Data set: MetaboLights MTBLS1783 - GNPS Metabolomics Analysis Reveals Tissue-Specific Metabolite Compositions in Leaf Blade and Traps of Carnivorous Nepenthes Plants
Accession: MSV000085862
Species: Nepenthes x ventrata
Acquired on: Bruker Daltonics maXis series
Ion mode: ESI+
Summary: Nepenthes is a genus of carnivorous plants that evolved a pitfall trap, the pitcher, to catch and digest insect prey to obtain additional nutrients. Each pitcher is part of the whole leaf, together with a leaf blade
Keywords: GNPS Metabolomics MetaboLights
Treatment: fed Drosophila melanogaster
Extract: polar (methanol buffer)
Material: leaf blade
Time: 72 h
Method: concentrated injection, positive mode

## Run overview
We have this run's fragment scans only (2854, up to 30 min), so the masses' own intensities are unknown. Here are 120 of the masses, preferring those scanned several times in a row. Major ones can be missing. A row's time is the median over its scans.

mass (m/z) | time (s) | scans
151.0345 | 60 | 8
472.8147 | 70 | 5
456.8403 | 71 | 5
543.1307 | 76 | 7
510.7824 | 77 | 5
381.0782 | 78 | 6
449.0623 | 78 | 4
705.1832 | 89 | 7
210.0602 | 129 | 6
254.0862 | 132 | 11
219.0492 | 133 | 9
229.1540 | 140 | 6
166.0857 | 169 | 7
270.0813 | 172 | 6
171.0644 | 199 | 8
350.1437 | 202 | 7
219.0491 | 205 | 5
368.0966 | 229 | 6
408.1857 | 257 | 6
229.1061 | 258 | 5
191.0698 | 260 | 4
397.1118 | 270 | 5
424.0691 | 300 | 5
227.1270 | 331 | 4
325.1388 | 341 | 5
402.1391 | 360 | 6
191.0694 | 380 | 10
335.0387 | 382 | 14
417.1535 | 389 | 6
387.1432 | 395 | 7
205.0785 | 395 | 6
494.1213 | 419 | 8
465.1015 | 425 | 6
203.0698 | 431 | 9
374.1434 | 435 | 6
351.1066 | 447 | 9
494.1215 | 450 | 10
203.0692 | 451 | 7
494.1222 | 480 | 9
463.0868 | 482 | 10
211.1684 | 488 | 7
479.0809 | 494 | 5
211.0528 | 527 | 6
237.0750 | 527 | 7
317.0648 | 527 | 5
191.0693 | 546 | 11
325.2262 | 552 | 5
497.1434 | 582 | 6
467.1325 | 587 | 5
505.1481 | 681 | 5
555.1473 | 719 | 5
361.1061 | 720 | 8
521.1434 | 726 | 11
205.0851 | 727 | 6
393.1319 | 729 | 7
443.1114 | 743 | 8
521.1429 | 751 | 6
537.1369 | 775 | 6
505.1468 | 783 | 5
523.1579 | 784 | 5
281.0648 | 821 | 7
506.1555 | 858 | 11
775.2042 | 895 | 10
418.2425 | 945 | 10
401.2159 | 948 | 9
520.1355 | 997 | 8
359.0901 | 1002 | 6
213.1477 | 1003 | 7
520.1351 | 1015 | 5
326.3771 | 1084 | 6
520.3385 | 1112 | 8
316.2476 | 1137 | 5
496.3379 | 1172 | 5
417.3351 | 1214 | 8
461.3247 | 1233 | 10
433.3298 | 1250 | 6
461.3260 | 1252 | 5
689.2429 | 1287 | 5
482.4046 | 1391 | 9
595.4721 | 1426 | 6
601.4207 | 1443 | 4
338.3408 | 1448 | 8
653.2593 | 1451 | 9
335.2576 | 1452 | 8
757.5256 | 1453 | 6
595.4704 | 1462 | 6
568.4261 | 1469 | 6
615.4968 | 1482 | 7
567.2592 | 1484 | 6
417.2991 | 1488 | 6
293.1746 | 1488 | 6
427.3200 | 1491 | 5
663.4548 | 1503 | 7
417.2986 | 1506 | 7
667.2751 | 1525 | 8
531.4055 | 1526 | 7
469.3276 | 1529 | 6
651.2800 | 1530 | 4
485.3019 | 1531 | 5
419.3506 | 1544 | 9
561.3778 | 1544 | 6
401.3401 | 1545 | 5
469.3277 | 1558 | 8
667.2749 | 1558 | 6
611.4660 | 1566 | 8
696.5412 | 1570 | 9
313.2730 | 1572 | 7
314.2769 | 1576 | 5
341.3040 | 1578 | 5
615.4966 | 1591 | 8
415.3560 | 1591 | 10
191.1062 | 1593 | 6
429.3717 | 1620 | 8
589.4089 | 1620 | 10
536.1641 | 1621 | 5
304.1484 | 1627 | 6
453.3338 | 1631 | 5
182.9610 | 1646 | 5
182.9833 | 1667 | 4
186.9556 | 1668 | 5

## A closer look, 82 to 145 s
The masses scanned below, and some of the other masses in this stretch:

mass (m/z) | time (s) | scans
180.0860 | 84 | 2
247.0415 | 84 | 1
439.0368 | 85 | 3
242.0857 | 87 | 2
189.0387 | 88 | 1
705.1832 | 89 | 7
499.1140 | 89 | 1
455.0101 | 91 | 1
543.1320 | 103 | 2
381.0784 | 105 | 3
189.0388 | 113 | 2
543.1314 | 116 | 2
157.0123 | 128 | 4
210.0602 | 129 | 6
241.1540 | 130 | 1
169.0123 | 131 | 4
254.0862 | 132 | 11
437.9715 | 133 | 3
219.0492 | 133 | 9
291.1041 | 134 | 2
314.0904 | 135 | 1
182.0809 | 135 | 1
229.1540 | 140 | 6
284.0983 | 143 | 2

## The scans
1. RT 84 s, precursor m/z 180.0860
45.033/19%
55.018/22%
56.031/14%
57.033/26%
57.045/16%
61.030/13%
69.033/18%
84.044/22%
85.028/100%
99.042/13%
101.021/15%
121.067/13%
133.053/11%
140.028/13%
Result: Likely formula C6H13NO5 ([M+H]+, ion C6H14NO5+). (p = 0.71).
Peak formulas, by exact mass: m/z 85.028 C4H5O2+ | m/z 84.044 C4H6NO+ | m/z 69.033 C4H5O+ | m/z 57.033 C3H5O+ (C3H9NO4 lost) | m/z 55.018 C3H3O+ | m/z 45.033 C2H5O+ (C4H9NO4 lost)

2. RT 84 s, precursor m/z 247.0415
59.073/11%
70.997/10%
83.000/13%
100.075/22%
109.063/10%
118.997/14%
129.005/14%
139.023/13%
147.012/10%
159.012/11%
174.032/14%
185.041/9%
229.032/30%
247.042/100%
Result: Best ion formula, uncertain: C7H12NaO8+. This scan alone may not settle the call.

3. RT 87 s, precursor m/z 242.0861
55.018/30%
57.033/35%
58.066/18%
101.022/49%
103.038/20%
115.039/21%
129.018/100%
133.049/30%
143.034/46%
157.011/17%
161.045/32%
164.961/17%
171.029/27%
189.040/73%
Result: Likely formula C7H12O8 ([M+NH4]+, ion C7H16NO8+). (p = 0.94).
Peak formulas, by exact mass: m/z 171.029 C7H7O5+ | m/z 161.045 C6H9O5+ | m/z 143.034 C6H7O4+ | m/z 133.049 C5H9O4+ (C2H7NO4 lost) | m/z 129.018 C5H5O4+ | m/z 115.039 C5H7O3+ | m/z 103.038 C4H7O3+ (C3H9NO5 lost) | m/z 57.033 C3H5O+ (C4H11NO7 lost) | m/z 55.018 C3H3O+

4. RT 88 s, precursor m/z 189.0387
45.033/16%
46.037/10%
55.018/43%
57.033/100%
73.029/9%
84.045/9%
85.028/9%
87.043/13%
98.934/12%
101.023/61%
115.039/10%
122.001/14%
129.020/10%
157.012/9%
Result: Elutes with scan 3, and the two masses fit one molecule, C7H12O8, as [M+NH4]+ there and [M+H-2H2O]+ here. The ion is then C7H9O6+.
Peak formulas, by exact mass: m/z 157.012 C6H5O5+ (CH4O lost) | m/z 115.039 C5H7O3+ (C2H2O3 lost) | m/z 101.023 C4H5O3+ (C3H4O3 lost) | m/z 87.043 C4H7O2+ (C3H2O4 lost) | m/z 85.028 C4H5O2+ (C3H4O4 lost) | m/z 57.033 C3H5O+ (C4H4O5 lost) | m/z 55.018 C3H3O+ (C4H6O5 lost) | m/z 45.033 C2H5O+ (C5H4O5 lost)
Possible structures for C7H8O6 [M+H]+ (probability): COC(=O)C(O)C1OC(=O)C=C1O, p=0.08 | COC(=O)C1OC(=O)C(O)=C1OC (in silico), p=0.06 | methyl 5-hydroxy-3,4-dioxooxane-2-carboxylate, COC(=O)C1OCC(O)C(=O)C1=O, p=0.05 | none of these, p=0.81

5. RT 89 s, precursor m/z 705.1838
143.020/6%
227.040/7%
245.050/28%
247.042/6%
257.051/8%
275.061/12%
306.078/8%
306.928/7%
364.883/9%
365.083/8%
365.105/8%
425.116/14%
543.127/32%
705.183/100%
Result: Best ion formula, uncertain: C27H38NaO20+. This scan alone may not settle the call.

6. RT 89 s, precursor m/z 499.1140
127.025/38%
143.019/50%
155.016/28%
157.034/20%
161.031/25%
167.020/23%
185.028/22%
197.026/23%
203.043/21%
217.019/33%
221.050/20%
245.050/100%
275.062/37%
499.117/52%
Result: Tentative formulas, best first: C16H27N4O10S2+, score 0.13.

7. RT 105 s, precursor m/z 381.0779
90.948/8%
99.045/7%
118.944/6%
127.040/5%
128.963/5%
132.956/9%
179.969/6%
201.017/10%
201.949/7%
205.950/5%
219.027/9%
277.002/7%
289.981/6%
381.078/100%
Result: Reads as inorganic or metal-containing ion. (p = 0.65)

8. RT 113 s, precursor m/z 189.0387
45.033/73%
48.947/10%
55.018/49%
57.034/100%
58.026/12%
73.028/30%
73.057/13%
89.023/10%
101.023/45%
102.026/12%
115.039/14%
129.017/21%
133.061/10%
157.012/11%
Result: Likely formula C7H8O6 ([M+H]+, ion C7H9O6+). (p = 0.91).
Peak formulas, by exact mass: m/z 157.012 C6H5O5+ (CH4O lost) | m/z 129.017 C5H5O4+ (C2H4O2 lost) | m/z 115.039 C5H7O3+ (C2H2O3 lost) | m/z 101.023 C4H5O3+ (C3H4O3 lost) | m/z 89.023 C3H5O3+ (C4H4O3 lost) | m/z 73.028 C3H5O2+ (C4H4O4 lost) | m/z 57.034 C3H5O+ (C4H4O5 lost) | m/z 55.018 C3H3O+ (C4H6O5 lost) | m/z 45.033 C2H5O+ (C5H4O5 lost)
Possible structures for C7H8O6 [M+H]+ (probability): 5-(1-hydroxy-2-methoxyethyl)oxolane-2,3,4-trione, COCC(O)C1OC(=O)C(=O)C1=O, p=0.05 | COC1=C(O)C(=O)OC1C(=O)CO (in silico), p=0.04 | COC(=O)C1OC(=O)C(O)=C1OC (in silico), p=0.04 | none of these, p=0.87

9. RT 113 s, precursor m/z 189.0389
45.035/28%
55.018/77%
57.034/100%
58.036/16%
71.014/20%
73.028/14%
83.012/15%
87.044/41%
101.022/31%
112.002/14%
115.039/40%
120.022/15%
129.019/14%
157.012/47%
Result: Likely formula C7H8O6 ([M+H]+, ion C7H9O6+). This scan alone may not settle the call. (p = 0.85).
Peak formulas, by exact mass: m/z 157.012 C6H5O5+ (CH4O lost) | m/z 129.019 C5H5O4+ (C2H4O2 lost) | m/z 115.039 C5H7O3+ (C2H2O3 lost) | m/z 87.044 C4H7O2+ (C3H2O4 lost) | m/z 83.012 C4H3O2+ (C3H6O4 lost) | m/z 73.028 C3H5O2+ (C4H4O4 lost) | m/z 57.034 C3H5O+ (C4H4O5 lost) | m/z 55.018 C3H3O+ (C4H6O5 lost)
Possible structures for C7H8O6 [M+H]+ (probability): COC(=O)C(O)C1OC(=O)C=C1O, p=0.07 | COC(=O)C1OC(=O)C(O)=C1OC (in silico), p=0.06 | methyl 5-hydroxy-3,4-dioxooxane-2-carboxylate, COC(=O)C1OCC(O)C(=O)C1=O, p=0.05 | none of these, p=0.82

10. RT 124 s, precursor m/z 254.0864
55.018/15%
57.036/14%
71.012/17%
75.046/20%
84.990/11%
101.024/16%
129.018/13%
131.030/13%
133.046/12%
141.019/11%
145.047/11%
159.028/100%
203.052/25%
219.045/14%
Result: Composition C8H16NO8+; not identified further. (p = 0.97).
Peak formulas, by exact mass: m/z 159.028 C6H7O5+ | m/z 129.018 C5H5O4+ | m/z 101.024 C4H5O3+ (C4H11NO5 lost) | m/z 71.012 C3H3O2+ (C5H13NO6 lost) | m/z 55.018 C3H3O+ (C5H13NO7 lost)

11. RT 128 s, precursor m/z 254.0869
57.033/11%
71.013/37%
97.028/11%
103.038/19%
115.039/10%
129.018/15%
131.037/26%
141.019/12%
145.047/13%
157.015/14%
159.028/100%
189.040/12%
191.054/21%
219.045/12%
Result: Likely formula C8H12O8 ([M+NH4]+, ion C8H16NO8+). (p = 0.94).
Peak formulas, by exact mass: m/z 191.054 C7H11O6+ (CH5NO2 lost) | m/z 189.040 C7H9O6+ | m/z 159.028 C6H7O5+ | m/z 141.019 C6H5O4+ | m/z 129.018 C5H5O4+ | m/z 115.039 C5H7O3+ (C3H9NO5 lost) | m/z 103.038 C4H7O3+ (C4H9NO5 lost) | m/z 97.028 C5H5O2+ | m/z 71.013 C3H3O2+ (C5H13NO6 lost) | m/z 57.033 C3H5O+ (C5H11NO7 lost)
Possible structures for C8H12O8 [M+NH4]+ (probability): COC(=O)C(O)C(O)(CC(=O)O)C(=O)OC, p=0.11 | COC(=O)C1OC(O)C(O)OC1C(=O)OC (in silico), p=0.04 | none of these, p=0.85

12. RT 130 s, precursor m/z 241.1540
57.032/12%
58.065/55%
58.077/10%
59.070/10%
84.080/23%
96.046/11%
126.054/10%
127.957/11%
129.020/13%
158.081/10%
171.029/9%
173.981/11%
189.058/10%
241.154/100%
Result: Best ion formula, uncertain: C12H21N2O3+.

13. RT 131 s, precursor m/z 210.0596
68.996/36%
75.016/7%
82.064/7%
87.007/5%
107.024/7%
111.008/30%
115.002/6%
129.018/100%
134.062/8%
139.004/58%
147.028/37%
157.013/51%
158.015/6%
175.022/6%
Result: Likely Citric acid, O=C(O)CC(O)(CC(=O)O)C(=O)O (C6H8O7, [M+NH4]+). (p = 0.80). Class: Carboxylic acids and derivatives.
Peak formulas, by exact mass: m/z 157.013 C6H5O5+ (2 H2O + NH3 lost) | m/z 147.028 C5H7O5+ (CH5NO2 lost) | m/z 129.018 C5H5O4+ | m/z 115.002 C4H3O4+ | m/z 111.008 C5H3O3+ | m/z 87.007 C3H3O3+ (C3H9NO4 lost) | m/z 68.996 C3HO2+
Possible structures for C6H8O7 [M+NH4]+ (probability): Citric acid, O=C(O)CC(O)(CC(=O)O)C(=O)O, p=0.80 | none of these, p=0.20

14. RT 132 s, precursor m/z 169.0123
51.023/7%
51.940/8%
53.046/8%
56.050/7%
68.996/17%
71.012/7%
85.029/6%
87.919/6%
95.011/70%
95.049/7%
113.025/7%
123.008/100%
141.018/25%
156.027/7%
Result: Likely formula C7H4O5 ([M+H]+, ion C7H5O5+). This scan alone may not settle the call. (p = 0.87).
Peak formulas, by exact mass: m/z 141.018 C6H5O4+ (CO lost) | m/z 71.012 C3H3O2+ (C4H2O3 lost) | m/z 51.023 C4H3+ (C3H2O5 lost)
Possible structures for C7H4O5 [M+H]+ (probability): 3-(2,5-dioxofuran-3-yl)prop-2-enoic acid, O=C(O)C=CC1=CC(=O)OC1=O, p=0.12 | 6-hydroxy-3,4-dioxocyclohexa-1,5-diene-1-carboxylic acid, O=C(O)C1=CC(=O)C(=O)C=C1O, p=0.06 | O=Cc1cc(C(=O)O)oc(=O)c1 (in silico), p=0.05 | 6-formyl-4-oxopyran-2-carboxylic acid, O=Cc1cc(=O)cc(C(=O)O)o1, p=0.04 | none of these, p=0.73

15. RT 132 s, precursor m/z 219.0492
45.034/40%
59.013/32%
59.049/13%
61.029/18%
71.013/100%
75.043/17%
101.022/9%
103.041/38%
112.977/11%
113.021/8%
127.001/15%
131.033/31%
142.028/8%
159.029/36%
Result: Appears at about the same time as scan 11, and together they fit one molecule, C8H12O8, as [M+NH4]+ there and [M+H-H2O]+ here. The ion is then C8H11O7+.
Peak formulas, by exact mass: m/z 159.029 C6H7O5+ (C2H4O2 lost) | m/z 131.033 C5H7O4+ (C3H4O3 lost) | m/z 75.043 C3H7O2+ (C5H4O5 lost) | m/z 71.013 C3H3O2+ (C5H8O5 lost) | m/z 61.029 C2H5O2+ (C6H6O5 lost) | m/z 59.049 C3H7O+ (C5H4O6 lost) | m/z 59.013 C2H3O2+ (C6H8O5 lost) | m/z 45.034 C2H5O+ (C6H6O6 lost)
Possible structures for C8H10O7 [M+H]+ (probability): dimethyl (2S,3S)-3-hydroxy-5-oxooxolane-2,3-dicarboxylate, COC(=O)C1OC(=O)CC1(O)C(=O)OC (in silico), p=0.07 | COC(=O)C(O)C1OC(=O)C(OC)=C1O (in silico), p=0.03 | none of these, p=0.90

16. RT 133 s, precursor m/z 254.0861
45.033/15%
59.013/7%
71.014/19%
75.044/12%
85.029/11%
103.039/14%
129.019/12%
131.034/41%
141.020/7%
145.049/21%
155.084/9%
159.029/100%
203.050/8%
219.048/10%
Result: Likely formula C8H12O8 ([M+NH4]+, ion C8H16NO8+). (p = 0.94).
Peak formulas, by exact mass: m/z 159.029 C6H7O5+ | m/z 145.049 C6H9O4+ (C2H7NO4 lost) | m/z 131.034 C5H7O4+ (C3H9NO4 lost) | m/z 103.039 C4H7O3+ (C4H9NO5 lost) | m/z 85.029 C4H5O2+ (C4H11NO6 lost) | m/z 75.044 C3H7O2+ (C5H9NO6 lost) | m/z 71.014 C3H3O2+ (C5H13NO6 lost) | m/z 59.013 C2H3O2+ (C6H13NO6 lost) | m/z 45.033 C2H5O+
Possible structures for C8H12O8 [M+NH4]+ (probability): COC(=O)C(O)C(O)(CC(=O)O)C(=O)OC, p=0.11 | COC(=O)C1OC(O)C(O)OC1C(=O)OC (in silico), p=0.04 | none of these, p=0.85

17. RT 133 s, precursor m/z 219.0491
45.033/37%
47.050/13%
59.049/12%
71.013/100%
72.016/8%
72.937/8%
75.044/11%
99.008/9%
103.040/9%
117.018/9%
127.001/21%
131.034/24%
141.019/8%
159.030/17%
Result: Comes out with scan 11, and the two masses fit one molecule, C8H12O8, as [M+NH4]+ there and [M+H-H2O]+ here. So this ion is probably C8H11O7+.
Peak formulas, by exact mass: m/z 141.019 C6H5O4+ (C2H6O3 lost) | m/z 131.034 C5H7O4+ (C3H4O3 lost) | m/z 127.001 C5H3O4+ (C3H8O3 lost) | m/z 117.018 C4H5O4+ (C4H6O3 lost) | m/z 99.008 C4H3O3+ (C4H8O4 lost) | m/z 75.044 C3H7O2+ (C5H4O5 lost) | m/z 71.013 C3H3O2+ (C5H8O5 lost) | m/z 59.049 C3H7O+ (C5H4O6 lost) | m/z 47.050 C2H7O+ (C6H4O6 lost) | m/z 45.033 C2H5O+ (C6H6O6 lost)
Possible structures for C8H10O7 [M+H]+ (probability): dimethyl (2S,3S)-3-hydroxy-5-oxooxolane-2,3-dicarboxylate, COC(=O)C1OC(=O)CC1(O)C(=O)OC (in silico), p=0.07 | COC(=O)C(O)C1OC(=O)C(OC)=C1O (in silico), p=0.03 | none of these, p=0.90

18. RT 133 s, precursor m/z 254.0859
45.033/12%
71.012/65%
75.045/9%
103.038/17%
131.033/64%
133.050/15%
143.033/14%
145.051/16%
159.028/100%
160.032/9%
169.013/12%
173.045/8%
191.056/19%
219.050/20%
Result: Likely formula C8H12O8 ([M+NH4]+, ion C8H16NO8+). (p = 0.96).
Peak formulas, by exact mass: m/z 219.050 C8H11O7+ (H2O + NH3 lost) | m/z 173.045 C7H9O5+ | m/z 169.013 C7H5O5+ | m/z 159.028 C6H7O5+ | m/z 143.033 C6H7O4+ | m/z 133.050 C5H9O4+ (C3H7NO4 lost) | m/z 131.033 C5H7O4+ (C3H9NO4 lost) | m/z 103.038 C4H7O3+ (C4H9NO5 lost) | m/z 71.012 C3H3O2+ (C5H13NO6 lost) | m/z 45.033 C2H5O+
Possible structures for C8H12O8 [M+NH4]+ (probability): COC(=O)C(O)C(O)(CC(=O)O)C(=O)OC, p=0.11 | COC(=O)C1OC(O)C(O)OC1C(=O)OC (in silico), p=0.04 | none of these, p=0.85

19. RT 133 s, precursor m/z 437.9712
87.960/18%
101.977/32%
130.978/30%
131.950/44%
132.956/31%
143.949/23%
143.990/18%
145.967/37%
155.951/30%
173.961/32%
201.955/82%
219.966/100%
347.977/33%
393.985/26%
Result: Reads as inorganic or metal-containing ion. (p = 0.65)

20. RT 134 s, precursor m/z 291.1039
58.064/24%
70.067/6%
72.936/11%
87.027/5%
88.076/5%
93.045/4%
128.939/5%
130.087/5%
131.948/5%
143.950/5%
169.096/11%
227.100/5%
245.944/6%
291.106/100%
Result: Low-mass fragments fit 88.076 C4H10NO+, 58.064 C3H8N+.

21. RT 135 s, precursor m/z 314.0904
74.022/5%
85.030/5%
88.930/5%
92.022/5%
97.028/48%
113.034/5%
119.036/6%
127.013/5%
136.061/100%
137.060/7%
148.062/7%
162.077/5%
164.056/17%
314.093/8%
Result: Tentative: 5'-Deoxy-5'-(methylsulfinyl)adenosine (C11H15N5O4S, [M+H]+), CS(=O)CC1OC(n2cnc3c(N)ncnc32)C(O)C1O, or a close isomer. Class: 5'-deoxyribonucleosides.
Peak formulas, by exact mass: m/z 314.093 C11H16N5O4S+ precursor | m/z 164.056 C6H6N5O+ (C5H10O3S lost) | m/z 162.077 C7H8N5+ (C4H8O4S lost) | m/z 148.062 C6H6N5+ (C5H10O4S lost) | m/z 97.028 C5H5O2+

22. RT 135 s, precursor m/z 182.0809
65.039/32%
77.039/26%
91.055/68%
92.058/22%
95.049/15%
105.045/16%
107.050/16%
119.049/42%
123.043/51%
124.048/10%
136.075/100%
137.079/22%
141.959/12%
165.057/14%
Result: Likely Tyrosine, NC(Cc1ccc(O)cc1)C(=O)O (C9H11NO3, [M+H]+). (p = 0.71). Class: Carboxylic acids and derivatives. This scan alone may not settle the call.
Peak formulas, by exact mass: m/z 136.075 C8H10NO+ tyrosine immonium | m/z 123.043 C7H7O2+ (C2H5NO lost) | m/z 119.049 C8H7O+ (CH5NO2 lost) | m/z 107.050 C7H7O+ hydroxybenzyl | m/z 95.049 C6H7O+ (*c1ccc(O)cc1) | m/z 91.055 C7H7+ benzyl/tropylium | m/z 77.039 C6H5+ phenyl | m/z 65.039 C5H5+ (C4H7NO3 lost)
Possible structures for C9H11NO3 [M+H]+ (probability): Tyrosine, NC(Cc1ccc(O)cc1)C(=O)O, p=0.71 | none of these, p=0.29

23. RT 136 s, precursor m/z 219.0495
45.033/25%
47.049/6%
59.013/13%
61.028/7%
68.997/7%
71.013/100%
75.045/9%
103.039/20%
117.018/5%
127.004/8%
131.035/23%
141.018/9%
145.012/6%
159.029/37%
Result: Comes out with scan 11, and the two masses fit one molecule, C8H12O8, as [M+NH4]+ there and [M+H-H2O]+ here. So this ion is probably C8H11O7+.
Peak formulas, by exact mass: m/z 159.029 C6H7O5+ (C2H4O2 lost) | m/z 141.018 C6H5O4+ (C2H6O3 lost) | m/z 131.035 C5H7O4+ (C3H4O3 lost) | m/z 117.018 C4H5O4+ (C4H6O3 lost) | m/z 103.039 C4H7O3+ (C4H4O4 lost) | m/z 71.013 C3H3O2+ (C5H8O5 lost) | m/z 68.997 C3HO2+ (C5H10O5 lost) | m/z 61.028 C2H5O2+ (C6H6O5 lost) | m/z 59.013 C2H3O2+ (C6H8O5 lost) | m/z 47.049 C2H7O+ (C6H4O6 lost) | m/z 45.033 C2H5O+ (C6H6O6 lost)
Possible structures for C8H10O7 [M+H]+ (probability): dimethyl (2S,3S)-3-hydroxy-5-oxooxolane-2,3-dicarboxylate, COC(=O)C1OC(=O)CC1(O)C(=O)OC (in silico), p=0.07 | COC(=O)C(O)C1OC(=O)C(OC)=C1O (in silico), p=0.03 | none of these, p=0.90

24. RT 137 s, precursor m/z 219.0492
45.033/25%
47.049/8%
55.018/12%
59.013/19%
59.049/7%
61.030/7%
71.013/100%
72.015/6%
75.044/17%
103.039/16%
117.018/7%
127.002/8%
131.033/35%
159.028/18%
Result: Appears at about the same time as scan 11, and the two masses fit one molecule, C8H12O8, as [M+NH4]+ there and [M+H-H2O]+ here. That would make the ion C8H11O7+.
Peak formulas, by exact mass: m/z 159.028 C6H7O5+ (C2H4O2 lost) | m/z 131.033 C5H7O4+ (C3H4O3 lost) | m/z 127.002 C5H3O4+ (C3H8O3 lost) | m/z 117.018 C4H5O4+ (C4H6O3 lost) | m/z 103.039 C4H7O3+ (C4H4O4 lost) | m/z 75.044 C3H7O2+ (C5H4O5 lost) | m/z 71.013 C3H3O2+ (C5H8O5 lost) | m/z 59.049 C3H7O+ (C5H4O6 lost) | m/z 59.013 C2H3O2+ (C6H8O5 lost) | m/z 55.018 C3H3O+ (C5H8O6 lost) | m/z 47.049 C2H7O+ (C6H4O6 lost) | m/z 45.033 C2H5O+ (C6H6O6 lost)

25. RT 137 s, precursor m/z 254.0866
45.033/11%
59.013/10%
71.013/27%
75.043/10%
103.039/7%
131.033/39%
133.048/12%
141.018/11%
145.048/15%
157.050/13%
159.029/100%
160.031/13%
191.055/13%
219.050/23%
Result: Likely formula C8H12O8 ([M+NH4]+, ion C8H16NO8+). (p = 0.98).
Peak formulas, by exact mass: m/z 219.050 C8H11O7+ (H2O + NH3 lost) | m/z 191.055 C7H11O6+ (CH5NO2 lost) | m/z 159.029 C6H7O5+ | m/z 157.050 C7H9O4+ | m/z 145.048 C6H9O4+ (C2H7NO4 lost) | m/z 141.018 C6H5O4+ | m/z 131.033 C5H7O4+ (C3H9NO4 lost) | m/z 103.039 C4H7O3+ (C4H9NO5 lost) | m/z 75.043 C3H7O2+ (C5H9NO6 lost) | m/z 71.013 C3H3O2+ (C5H13NO6 lost) | m/z 59.013 C2H3O2+ (C6H13NO6 lost) | m/z 45.033 C2H5O+
Possible structures for C8H12O8 [M+NH4]+ (probability): COC(=O)C(O)C(O)(CC(=O)O)C(=O)OC, p=0.11 | COC(=O)C1OC(O)C(O)OC1C(=O)OC (in silico), p=0.04 | none of these, p=0.85

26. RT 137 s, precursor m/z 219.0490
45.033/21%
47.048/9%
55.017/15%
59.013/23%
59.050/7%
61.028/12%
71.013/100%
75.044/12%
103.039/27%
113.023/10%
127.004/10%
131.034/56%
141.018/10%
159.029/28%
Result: Appears at about the same time as scan 11, and together they fit one molecule, C8H12O8, as [M+NH4]+ there and [M+H-H2O]+ here. So this ion is probably C8H11O7+.
Peak formulas, by exact mass: m/z 159.029 C6H7O5+ (C2H4O2 lost) | m/z 141.018 C6H5O4+ (C2H6O3 lost) | m/z 131.034 C5H7O4+ (C3H4O3 lost) | m/z 113.023 C5H5O3+ (C3H6O4 lost) | m/z 103.039 C4H7O3+ (C4H4O4 lost) | m/z 75.044 C3H7O2+ (C5H4O5 lost) | m/z 71.013 C3H3O2+ (C5H8O5 lost) | m/z 61.028 C2H5O2+ (C6H6O5 lost) | m/z 59.050 C3H7O+ (C5H4O6 lost) | m/z 59.013 C2H3O2+ (C6H8O5 lost) | m/z 55.017 C3H3O+ (C5H8O6 lost) | m/z 47.048 C2H7O+ (C6H4O6 lost) | m/z 45.033 C2H5O+ (C6H6O6 lost)
Possible structures for C8H10O7 [M+H]+ (probability): dimethyl (2S,3S)-3-hydroxy-5-oxooxolane-2,3-dicarboxylate, COC(=O)C1OC(=O)CC1(O)C(=O)OC (in silico), p=0.07 | COC(=O)C(O)C1OC(=O)C(OC)=C1O (in silico), p=0.03 | none of these, p=0.90

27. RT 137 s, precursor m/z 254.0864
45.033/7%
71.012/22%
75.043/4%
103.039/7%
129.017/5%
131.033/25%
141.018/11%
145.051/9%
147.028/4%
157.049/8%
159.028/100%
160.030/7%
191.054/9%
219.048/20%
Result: Likely formula C8H12O8 ([M+NH4]+, ion C8H16NO8+). (p = 0.98).
Peak formulas, by exact mass: m/z 219.048 C8H11O7+ (H2O + NH3 lost) | m/z 191.054 C7H11O6+ (CH5NO2 lost) | m/z 159.028 C6H7O5+ | m/z 157.049 C7H9O4+ | m/z 141.018 C6H5O4+ | m/z 131.033 C5H7O4+ (C3H9NO4 lost) | m/z 129.017 C5H5O4+ | m/z 103.039 C4H7O3+ (C4H9NO5 lost) | m/z 75.043 C3H7O2+ (C5H9NO6 lost) | m/z 71.012 C3H3O2+ (C5H13NO6 lost) | m/z 45.033 C2H5O+
Possible structures for C8H12O8 [M+NH4]+ (probability): COC(=O)C(O)C(O)(CC(=O)O)C(=O)OC, p=0.11 | COC(=O)C1OC(O)C(O)OC1C(=O)OC (in silico), p=0.04 | none of these, p=0.85

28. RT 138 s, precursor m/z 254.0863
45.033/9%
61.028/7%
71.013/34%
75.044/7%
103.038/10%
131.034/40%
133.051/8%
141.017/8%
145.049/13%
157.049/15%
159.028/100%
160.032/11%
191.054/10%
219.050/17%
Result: Likely formula C8H12O8 ([M+NH4]+, ion C8H16NO8+). (p = 0.98).
Peak formulas, by exact mass: m/z 219.050 C8H11O7+ (H2O + NH3 lost) | m/z 191.054 C7H11O6+ (CH5NO2 lost) | m/z 159.028 C6H7O5+ | m/z 157.049 C7H9O4+ | m/z 145.049 C6H9O4+ (C2H7NO4 lost) | m/z 141.017 C6H5O4+ | m/z 131.034 C5H7O4+ (C3H9NO4 lost) | m/z 75.044 C3H7O2+ (C5H9NO6 lost) | m/z 71.013 C3H3O2+ (C5H13NO6 lost) | m/z 61.028 C2H5O2+ (C6H11NO6 lost) | m/z 45.033 C2H5O+
Possible structures for C8H12O8 [M+NH4]+ (probability): COC(=O)C(O)C(O)(CC(=O)O)C(=O)OC, p=0.11 | COC(=O)C1OC(O)C(O)OC1C(=O)OC (in silico), p=0.04 | none of these, p=0.85

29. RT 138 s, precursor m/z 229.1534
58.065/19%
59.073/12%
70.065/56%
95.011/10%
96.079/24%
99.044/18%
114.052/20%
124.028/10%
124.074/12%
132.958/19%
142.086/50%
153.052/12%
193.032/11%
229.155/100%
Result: Best ion formula, uncertain: C11H21N2O3+.

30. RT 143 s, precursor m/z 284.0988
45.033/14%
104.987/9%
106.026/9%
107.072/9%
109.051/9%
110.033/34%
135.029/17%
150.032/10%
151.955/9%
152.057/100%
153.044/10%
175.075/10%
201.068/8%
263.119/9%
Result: Likely formula C10H13N5O5 ([M+H]+, ion C10H14N5O5+). (p = 0.91).
Peak formulas, by exact mass: m/z 152.057 C5H6N5O+ (C5H8O4 lost) | m/z 135.029 C4H7O5+ (C6H7N5 lost) | m/z 109.051 C4H5N4+ (C6H9NO5 lost) | m/z 45.033 C2H5O+
Possible structures for C10H13N5O5 [M+H]+ (probability): Guanosine, Nc1nc2c(ncn2C2OC(CO)C(O)C2O)c(=O)[nH]1, p=0.39 | Nc1nc2c(ncn2COC(CO)COC=O)c(=O)[nH]1, p=0.11 | Crotonoside, Nc1nc(O)nc2c1ncn2C1OC(CO)C(O)C1O, p=0.04 | none of these, p=0.46

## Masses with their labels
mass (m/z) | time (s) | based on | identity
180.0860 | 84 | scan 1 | probably C6H13NO5 [M+H]+
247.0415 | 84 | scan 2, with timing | probably [M+Na]+ of the molecule that gives 242.0857 (C7H12O8)
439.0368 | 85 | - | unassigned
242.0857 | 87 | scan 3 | probably C7H12O8 [M+NH4]+
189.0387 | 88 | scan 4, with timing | probably [M+H-2H2O]+ of the molecule that gives 242.0857 (C7H12O8)
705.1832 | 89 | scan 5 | tentatively C27H38NaO20+
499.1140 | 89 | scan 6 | unassigned
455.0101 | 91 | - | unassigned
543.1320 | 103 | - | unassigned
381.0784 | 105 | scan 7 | probably an inorganic or metal-containing ion
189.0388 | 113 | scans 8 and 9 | probably C7H8O6 [M+H]+
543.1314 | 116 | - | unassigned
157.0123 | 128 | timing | probably [M+H-2H2O]+ of the molecule that gives 210.0602 (likely Citric acid)
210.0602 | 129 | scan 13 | likely Citric acid, C6H8O7 [M+NH4]+
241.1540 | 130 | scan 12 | tentatively C12H21N2O3+
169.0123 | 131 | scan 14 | probably C7H4O5 [M+H]+
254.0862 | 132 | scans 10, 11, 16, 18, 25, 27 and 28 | probably C8H12O8 [M+NH4]+
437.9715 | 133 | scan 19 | probably an inorganic or metal-containing ion
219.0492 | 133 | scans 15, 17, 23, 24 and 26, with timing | probably [M+H-H2O]+ of the molecule that gives 254.0862 (C8H12O8)
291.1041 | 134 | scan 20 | unassigned
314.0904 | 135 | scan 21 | tentatively 5'-Deoxy-5'-(methylsulfinyl)adenosine or an isomer, C11H15N5O4S [M+H]+
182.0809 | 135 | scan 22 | likely Tyrosine, C9H11NO3 [M+H]+
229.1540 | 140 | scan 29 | tentatively C11H21N2O3+
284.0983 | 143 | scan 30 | probably C10H13N5O5 [M+H]+

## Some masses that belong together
- At 87 s, 3 masses probably come from one molecule, C7H12O8: 242.0857 [M+NH4]+, 247.0415 [M+Na]+ and 189.0387 [M+H-2H2O]+.
- At 129 s, 2 masses probably come from one molecule, likely Citric acid (C6H8O7): 210.0602 [M+NH4]+ and 157.0123 [M+H-2H2O]+.
- At 132 s, 2 masses probably come from one molecule, C8H12O8: 254.0862 [M+NH4]+ and 219.0492 [M+H-H2O]+.